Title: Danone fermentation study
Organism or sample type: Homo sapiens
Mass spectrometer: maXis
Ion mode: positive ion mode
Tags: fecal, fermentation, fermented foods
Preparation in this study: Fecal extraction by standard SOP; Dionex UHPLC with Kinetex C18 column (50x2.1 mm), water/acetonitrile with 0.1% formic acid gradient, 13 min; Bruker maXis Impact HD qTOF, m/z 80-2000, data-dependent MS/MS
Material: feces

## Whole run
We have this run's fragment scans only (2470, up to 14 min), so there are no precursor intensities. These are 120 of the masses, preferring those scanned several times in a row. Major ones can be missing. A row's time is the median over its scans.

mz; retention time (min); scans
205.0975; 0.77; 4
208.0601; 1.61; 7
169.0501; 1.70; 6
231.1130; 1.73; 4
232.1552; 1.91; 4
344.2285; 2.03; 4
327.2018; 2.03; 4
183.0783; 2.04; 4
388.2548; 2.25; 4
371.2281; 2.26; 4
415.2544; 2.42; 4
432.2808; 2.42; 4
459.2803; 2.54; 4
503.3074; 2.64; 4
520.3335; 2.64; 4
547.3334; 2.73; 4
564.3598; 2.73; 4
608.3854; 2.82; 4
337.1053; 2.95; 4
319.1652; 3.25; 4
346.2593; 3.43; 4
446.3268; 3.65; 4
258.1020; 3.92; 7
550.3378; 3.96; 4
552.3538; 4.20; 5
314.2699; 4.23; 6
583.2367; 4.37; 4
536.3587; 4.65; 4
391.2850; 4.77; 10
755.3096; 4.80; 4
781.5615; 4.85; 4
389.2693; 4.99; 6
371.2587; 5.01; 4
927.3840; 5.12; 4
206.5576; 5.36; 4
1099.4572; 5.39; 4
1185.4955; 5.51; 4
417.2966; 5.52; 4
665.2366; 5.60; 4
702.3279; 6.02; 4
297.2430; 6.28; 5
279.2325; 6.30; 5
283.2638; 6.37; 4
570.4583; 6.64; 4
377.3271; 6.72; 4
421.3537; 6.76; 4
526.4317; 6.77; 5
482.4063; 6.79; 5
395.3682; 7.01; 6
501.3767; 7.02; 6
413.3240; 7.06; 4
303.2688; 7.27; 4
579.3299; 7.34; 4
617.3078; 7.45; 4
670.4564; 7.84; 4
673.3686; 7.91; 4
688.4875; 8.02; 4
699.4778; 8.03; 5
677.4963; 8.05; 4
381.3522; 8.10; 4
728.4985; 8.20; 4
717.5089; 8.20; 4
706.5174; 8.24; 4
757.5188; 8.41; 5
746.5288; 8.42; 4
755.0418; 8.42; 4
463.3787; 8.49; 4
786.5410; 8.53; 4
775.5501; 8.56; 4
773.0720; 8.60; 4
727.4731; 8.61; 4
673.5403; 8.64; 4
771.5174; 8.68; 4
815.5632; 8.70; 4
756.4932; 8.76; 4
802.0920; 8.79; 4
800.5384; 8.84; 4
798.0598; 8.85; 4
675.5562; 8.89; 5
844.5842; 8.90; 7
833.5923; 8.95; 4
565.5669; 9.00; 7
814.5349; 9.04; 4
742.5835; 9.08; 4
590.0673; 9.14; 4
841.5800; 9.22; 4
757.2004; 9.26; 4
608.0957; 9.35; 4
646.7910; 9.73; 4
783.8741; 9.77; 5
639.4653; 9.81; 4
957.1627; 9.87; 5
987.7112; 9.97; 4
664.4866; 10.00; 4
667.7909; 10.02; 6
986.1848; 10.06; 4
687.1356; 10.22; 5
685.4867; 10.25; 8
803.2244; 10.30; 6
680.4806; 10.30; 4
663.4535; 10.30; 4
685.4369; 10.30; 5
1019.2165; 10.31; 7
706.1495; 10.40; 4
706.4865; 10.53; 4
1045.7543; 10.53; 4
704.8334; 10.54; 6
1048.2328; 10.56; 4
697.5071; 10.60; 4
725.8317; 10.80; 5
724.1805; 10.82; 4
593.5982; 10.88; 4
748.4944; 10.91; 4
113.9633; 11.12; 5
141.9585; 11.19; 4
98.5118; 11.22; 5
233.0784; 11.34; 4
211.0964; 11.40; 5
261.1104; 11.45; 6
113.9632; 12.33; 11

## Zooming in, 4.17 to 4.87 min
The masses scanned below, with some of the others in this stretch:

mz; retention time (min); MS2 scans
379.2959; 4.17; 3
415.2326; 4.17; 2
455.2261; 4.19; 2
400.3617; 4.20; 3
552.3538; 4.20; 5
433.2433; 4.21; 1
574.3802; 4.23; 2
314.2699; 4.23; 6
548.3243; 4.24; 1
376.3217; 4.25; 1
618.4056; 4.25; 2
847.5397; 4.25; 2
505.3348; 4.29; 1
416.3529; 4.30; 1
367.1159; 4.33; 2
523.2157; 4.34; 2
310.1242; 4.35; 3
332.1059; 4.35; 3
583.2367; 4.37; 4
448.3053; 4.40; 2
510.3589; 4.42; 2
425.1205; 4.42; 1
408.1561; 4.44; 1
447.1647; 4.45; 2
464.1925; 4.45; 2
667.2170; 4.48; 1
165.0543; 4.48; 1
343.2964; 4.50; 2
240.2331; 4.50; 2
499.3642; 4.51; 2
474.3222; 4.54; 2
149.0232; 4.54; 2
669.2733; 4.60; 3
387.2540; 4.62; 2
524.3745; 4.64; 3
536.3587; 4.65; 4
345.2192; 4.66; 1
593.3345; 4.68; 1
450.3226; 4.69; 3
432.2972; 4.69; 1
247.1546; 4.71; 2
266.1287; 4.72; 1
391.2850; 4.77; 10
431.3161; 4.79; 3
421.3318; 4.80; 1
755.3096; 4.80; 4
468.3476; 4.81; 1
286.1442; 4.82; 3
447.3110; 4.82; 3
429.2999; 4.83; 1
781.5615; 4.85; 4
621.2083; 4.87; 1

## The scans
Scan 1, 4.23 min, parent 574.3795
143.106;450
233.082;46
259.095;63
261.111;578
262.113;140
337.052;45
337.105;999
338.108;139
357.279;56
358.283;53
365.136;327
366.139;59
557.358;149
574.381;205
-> Tentative composition C26H56NO12+. This spectrum alone may not be enough to confirm it. Much of the strong signal is not assigned to this ion.

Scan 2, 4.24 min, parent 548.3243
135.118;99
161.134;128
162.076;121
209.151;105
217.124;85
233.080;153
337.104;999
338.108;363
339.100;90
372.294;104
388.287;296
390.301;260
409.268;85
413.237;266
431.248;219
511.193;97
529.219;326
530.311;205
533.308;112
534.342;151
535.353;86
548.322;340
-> No confident match or formula.

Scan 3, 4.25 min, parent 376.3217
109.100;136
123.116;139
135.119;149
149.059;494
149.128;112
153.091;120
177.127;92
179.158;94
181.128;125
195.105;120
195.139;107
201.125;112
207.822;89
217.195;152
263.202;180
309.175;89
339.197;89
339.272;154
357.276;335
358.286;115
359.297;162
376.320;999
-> Tentative composition C24H42NO2+.

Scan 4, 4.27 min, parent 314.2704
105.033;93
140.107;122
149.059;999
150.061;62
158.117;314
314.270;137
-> Ion C18H36NO3+, likely [M+H]+ of C18H35NO3; structure open.

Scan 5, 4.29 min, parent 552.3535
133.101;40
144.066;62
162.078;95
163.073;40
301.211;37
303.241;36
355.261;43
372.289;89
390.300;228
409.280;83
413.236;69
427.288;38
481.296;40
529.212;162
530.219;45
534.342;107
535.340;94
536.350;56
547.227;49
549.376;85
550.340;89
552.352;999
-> Tentative composition C30H50NO8+.

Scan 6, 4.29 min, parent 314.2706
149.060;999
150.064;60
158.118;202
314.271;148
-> Ion C18H36NO3+, likely [M+H]+ of C18H35NO3; structure open.

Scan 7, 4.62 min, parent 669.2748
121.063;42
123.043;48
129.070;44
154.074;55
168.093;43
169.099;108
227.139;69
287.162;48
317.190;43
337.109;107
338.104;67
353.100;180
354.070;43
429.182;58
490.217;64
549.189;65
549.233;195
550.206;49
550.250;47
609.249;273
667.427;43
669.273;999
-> Tentative composition C30H46NaO15+. A better scan would help confirm this. Confidence 0.75.
Assigned peaks:
m/z 121.063 C6H10NaO+
m/z 123.043 C7H7O2+
m/z 129.070 C10H9+
m/z 168.093 C13H12+•
m/z 287.162 C16H24NaO3+
m/z 317.190 C23H25O+
m/z 337.109 C11H22NaO10+
m/z 490.217 C24H35NaO9+•
m/z 549.233 C28H37O11+
m/z 550.206 C27H34O12+•
m/z 609.249 C28H42NaO13+ loss of C2H4O2
m/z 669.273 C30H46NaO15+ precursor

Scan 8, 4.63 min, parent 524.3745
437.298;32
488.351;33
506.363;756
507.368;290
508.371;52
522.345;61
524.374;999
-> Tentative composition C33H50NO4+. A better scan would help confirm this. Confidence 0.74.
Assigned peaks:
m/z 488.351 C33H46NO2+ loss of 2 H2O
m/z 506.363 C33H48NO3+ loss of H2O
m/z 524.374 C33H50NO4+ precursor

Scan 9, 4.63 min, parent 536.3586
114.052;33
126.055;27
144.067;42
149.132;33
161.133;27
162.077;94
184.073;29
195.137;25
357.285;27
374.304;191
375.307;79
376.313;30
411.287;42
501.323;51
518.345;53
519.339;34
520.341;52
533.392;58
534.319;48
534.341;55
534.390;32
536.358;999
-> Tentative composition C30H50NO7+.

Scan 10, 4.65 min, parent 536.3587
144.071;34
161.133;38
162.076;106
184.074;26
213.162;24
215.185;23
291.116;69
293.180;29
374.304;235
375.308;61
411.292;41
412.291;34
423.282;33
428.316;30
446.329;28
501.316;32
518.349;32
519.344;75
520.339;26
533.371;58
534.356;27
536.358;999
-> Tentative composition C30H50NO7+.

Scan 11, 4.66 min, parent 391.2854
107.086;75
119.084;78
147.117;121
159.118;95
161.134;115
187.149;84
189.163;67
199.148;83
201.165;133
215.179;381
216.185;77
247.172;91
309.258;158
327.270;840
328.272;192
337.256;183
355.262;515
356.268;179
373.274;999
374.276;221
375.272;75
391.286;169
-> The ion is C24H39O4+. A better scan would help confirm this. Confidence 0.97.
Assigned peaks:
m/z 107.086 C8H11+
m/z 147.117 C11H15+
m/z 187.149 C14H19+
m/z 189.163 C14H21+
m/z 199.148 C15H19+
m/z 201.165 C15H21+
m/z 215.179 C16H23+
m/z 309.258 C23H33+
m/z 355.262 C24H35O2+ loss of 2 H2O
m/z 373.274 C24H37O3+ loss of H2O
m/z 391.286 C24H39O4+ precursor

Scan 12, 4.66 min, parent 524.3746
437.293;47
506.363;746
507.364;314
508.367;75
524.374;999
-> Tentative composition C33H50NO4+. A better scan would help confirm this. Confidence 0.74.
Assigned peaks:
m/z 506.363 C33H48NO3+ loss of H2O
m/z 524.374 C33H50NO4+ precursor

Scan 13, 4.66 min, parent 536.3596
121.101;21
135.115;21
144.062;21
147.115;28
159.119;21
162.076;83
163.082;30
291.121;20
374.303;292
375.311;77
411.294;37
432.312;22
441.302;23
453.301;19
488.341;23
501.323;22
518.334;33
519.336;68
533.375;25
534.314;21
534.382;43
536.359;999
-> Tentative composition C30H50NO7+. Confidence 0.59.
Assigned peaks:
m/z 121.101 C9H13+
m/z 162.076 C6H12NO4+
m/z 375.311 C21H43O5+
m/z 432.312 C26H42NO4+
m/z 453.301 C29H41O4+
m/z 536.359 C30H50NO7+ precursor
Chance of each structure for C30H49NO7 [M+H]+:
0.09 CCCCC=CCCCCCCCCCCCC(=O)Nc1ccc(OC2OC(CO)C(O)C(O)C2O)cc1
0.08 CCCCCCCCC=CCCCCCCCC(=O)Nc1ccc(OC2OC(CO)C(O)C(O)C2O)cc1
0.83 other

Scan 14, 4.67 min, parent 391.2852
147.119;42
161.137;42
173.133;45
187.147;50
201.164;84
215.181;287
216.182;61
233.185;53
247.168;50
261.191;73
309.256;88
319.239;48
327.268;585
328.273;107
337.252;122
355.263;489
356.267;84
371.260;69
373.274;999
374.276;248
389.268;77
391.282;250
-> The ion is C24H39O4+. A better scan would help confirm this. Confidence 0.97.
Assigned peaks:
m/z 173.133 C13H17+
m/z 201.164 C15H21+
m/z 327.268 C23H35O+ loss of CH2O2 + H2O
m/z 337.252 C24H33O+ loss of 3 H2O
m/z 355.263 C24H35O2+ loss of 2 H2O
m/z 373.274 C24H37O3+ loss of H2O
m/z 391.282 C24H39O4+ precursor

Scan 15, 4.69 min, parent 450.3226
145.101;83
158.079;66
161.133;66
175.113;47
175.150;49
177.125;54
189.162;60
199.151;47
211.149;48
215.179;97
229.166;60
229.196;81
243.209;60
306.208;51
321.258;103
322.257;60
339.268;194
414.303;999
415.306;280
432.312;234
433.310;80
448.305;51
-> The ion is C26H44NO5+.

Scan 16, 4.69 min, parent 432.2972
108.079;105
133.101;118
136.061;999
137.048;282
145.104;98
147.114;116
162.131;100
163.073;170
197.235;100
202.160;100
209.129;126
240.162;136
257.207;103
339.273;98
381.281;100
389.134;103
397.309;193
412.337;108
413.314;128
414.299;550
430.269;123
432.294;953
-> By mass alone: 133.101 C10H13+.

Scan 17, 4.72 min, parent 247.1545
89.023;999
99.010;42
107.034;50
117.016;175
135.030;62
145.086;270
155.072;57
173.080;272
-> Tentative composition C12H23O5+. A better scan would help confirm this. Confidence 0.69.
Assigned peaks:
m/z 89.023 C3H5O3+
m/z 107.034 C3H7O4+
m/z 145.086 C7H13O3+
m/z 173.080 C8H13O4+ loss of C4H10O
Chance of each structure for C12H22O5 [M+H]+:
0.21 butyl 2-(2-butoxy-2-oxoethoxy)acetate, CCCCOC(=O)COCC(=O)OCCCC
0.06 dibutyl (s)-malate, CCCCOC(=O)CC(O)C(=O)OCCCC
0.73 other

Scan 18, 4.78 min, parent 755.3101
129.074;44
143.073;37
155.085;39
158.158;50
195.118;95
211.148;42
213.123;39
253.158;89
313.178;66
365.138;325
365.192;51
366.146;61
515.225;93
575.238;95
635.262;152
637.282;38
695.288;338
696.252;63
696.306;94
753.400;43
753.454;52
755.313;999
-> Tentative composition C34H52NaO17+. Confidence 0.84.
Assigned peaks:
m/z 155.085 C12H11+
m/z 195.118 C15H15+
m/z 211.148 C16H19+
m/z 253.158 C18H21O+
m/z 313.178 C18H26NaO3+
m/z 365.138 C22H21O5+
m/z 365.192 C18H30NaO6+
m/z 366.146 C22H22O5+•
m/z 515.225 C26H36NaO9+
m/z 637.282 C30H46NaO13+
m/z 695.288 C32H48NaO15+ loss of C2H4O2
m/z 755.313 C34H52NaO17+ precursor

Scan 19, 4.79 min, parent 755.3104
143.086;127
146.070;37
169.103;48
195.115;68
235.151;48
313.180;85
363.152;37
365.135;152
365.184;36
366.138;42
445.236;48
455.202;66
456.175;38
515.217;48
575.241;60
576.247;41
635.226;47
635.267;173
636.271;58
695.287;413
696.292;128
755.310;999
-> Tentative composition C34H52NaO17+. A better scan would help confirm this. Confidence 0.81.
Assigned peaks:
m/z 143.086 C11H11+
m/z 313.180 C20H25O3+
m/z 365.135 C20H22NaO5+
m/z 635.267 C30H44NaO13+
m/z 695.287 C32H48NaO15+ loss of C2H4O2
m/z 755.310 C34H52NaO17+ precursor

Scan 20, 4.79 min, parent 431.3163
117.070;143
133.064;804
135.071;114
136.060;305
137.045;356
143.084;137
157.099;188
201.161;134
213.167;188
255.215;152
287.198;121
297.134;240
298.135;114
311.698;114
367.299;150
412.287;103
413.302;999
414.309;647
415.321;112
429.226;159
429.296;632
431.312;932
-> Neutral losses: CH2O2 + H2O to 367.299. By mass alone: 117.070 C9H9+.

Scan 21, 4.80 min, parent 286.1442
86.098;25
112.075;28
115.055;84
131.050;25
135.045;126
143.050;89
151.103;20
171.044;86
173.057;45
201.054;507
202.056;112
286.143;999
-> The ion is C17H20NO3+. A better scan would help confirm this. Confidence 0.98.
Assigned peaks:
m/z 112.075 C6H10NO+
m/z 115.055 C9H7+
m/z 171.044 C11H7O2+
m/z 201.054 C12H9O3+ loss of C5H11N
m/z 286.143 C17H20NO3+ precursor

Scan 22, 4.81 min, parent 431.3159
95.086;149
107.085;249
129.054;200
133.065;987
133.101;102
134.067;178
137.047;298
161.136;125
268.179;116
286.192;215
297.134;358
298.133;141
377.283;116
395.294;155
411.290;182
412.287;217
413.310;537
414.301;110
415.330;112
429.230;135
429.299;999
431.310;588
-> Neutral losses: 2 H2O to 395.294. By mass alone: 133.101 C10H13+, 107.085 C8H11+, 95.086 C7H11+.

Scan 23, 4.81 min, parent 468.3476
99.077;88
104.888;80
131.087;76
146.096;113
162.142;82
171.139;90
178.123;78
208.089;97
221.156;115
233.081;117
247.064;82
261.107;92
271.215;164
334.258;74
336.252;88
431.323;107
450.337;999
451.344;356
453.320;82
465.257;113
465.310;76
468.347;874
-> The ion is C30H46NO3+. Confidence 0.96.
Assigned peaks:
m/z 146.096 C10H12N+
m/z 178.123 C11H16NO+
m/z 450.337 C30H44NO2+ loss of H2O
m/z 451.344 C30H45NO2+•
m/z 468.347 C30H46NO3+ precursor

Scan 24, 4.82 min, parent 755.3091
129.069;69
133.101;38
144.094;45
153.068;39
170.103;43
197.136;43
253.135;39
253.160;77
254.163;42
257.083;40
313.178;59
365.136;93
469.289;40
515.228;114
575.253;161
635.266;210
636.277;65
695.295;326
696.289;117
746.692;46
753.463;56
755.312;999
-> The ion is C34H52NaO17+. A better scan would help confirm this.

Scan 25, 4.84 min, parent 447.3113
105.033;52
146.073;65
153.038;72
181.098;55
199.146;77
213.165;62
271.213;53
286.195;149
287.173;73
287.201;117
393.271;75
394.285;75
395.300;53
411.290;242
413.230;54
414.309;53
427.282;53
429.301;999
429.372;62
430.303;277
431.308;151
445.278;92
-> Ion C27H43O5+, likely [M+H]+ of C27H42O5; structure open. Confidence 0.82.
Assigned peaks:
m/z 105.033 C7H5O+
m/z 287.201 C19H27O2+
m/z 411.290 C27H39O3+ loss of 2 H2O
m/z 429.301 C27H41O4+ loss of H2O
Chance of each structure for C27H42O5 [M+H]+:
0.19 CC1CCC2(OC1)OC1CC3C4CCC5CC(O)CCC5(C)C4C(=O)C(O)C3(C)C1C2C
0.14 CC(CCC(=O)O)C1CCC2(C)C3C(=O)CC4C(C)(C)C(O)CCC4(C)C3C(=O)CC12C
0.67 other

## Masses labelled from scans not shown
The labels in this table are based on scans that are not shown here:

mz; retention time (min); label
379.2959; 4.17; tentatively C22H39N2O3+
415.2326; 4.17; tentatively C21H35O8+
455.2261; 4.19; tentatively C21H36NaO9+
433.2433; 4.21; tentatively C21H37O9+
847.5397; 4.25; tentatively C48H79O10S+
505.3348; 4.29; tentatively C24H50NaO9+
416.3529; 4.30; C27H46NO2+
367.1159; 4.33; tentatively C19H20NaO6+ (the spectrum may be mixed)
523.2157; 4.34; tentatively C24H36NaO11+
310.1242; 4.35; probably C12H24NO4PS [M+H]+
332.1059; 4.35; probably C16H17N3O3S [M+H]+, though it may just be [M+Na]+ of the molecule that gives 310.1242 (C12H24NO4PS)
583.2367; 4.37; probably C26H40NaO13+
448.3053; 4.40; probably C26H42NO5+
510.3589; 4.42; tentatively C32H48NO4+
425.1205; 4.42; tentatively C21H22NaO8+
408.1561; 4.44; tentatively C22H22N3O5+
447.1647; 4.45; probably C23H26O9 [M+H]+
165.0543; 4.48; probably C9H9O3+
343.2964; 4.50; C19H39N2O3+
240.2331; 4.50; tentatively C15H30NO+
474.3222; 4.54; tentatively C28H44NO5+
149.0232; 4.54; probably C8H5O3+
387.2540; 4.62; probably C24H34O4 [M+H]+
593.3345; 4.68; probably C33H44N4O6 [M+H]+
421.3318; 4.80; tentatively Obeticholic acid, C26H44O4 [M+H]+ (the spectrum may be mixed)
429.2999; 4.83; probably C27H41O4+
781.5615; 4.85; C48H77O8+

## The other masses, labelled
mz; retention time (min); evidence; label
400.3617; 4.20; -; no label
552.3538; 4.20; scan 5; tentatively C30H50NO8+
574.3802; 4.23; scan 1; tentatively C26H56NO12+ (the spectrum may be mixed)
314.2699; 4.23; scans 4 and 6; probably C18H35NO3 [M+H]+
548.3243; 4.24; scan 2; no label
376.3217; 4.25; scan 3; tentatively C24H42NO2+
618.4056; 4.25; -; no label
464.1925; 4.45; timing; probably [M+NH4]+ of the molecule that gives 447.1647 (C23H26O9)
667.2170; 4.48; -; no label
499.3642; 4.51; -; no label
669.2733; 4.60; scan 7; tentatively C30H46NaO15+
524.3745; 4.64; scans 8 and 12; tentatively C33H50NO4+
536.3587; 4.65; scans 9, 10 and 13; tentatively C30H50NO7+
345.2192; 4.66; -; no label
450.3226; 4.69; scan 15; probably C26H44NO5+
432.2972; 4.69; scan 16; no label
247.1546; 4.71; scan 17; tentatively C12H23O5+
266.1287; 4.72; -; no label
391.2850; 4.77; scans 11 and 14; probably C24H39O4+
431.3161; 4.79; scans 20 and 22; no label
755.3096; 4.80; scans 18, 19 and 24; tentatively C34H52NaO17+
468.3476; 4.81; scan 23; C30H46NO3+
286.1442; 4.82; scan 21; probably C17H20NO3+
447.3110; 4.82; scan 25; probably C27H42O5 [M+H]+
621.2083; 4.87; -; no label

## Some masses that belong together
- At 4.45 min, 2 masses probably come from one molecule, C23H26O9: 447.1647 [M+H]+ and 464.1925 [M+NH4]+.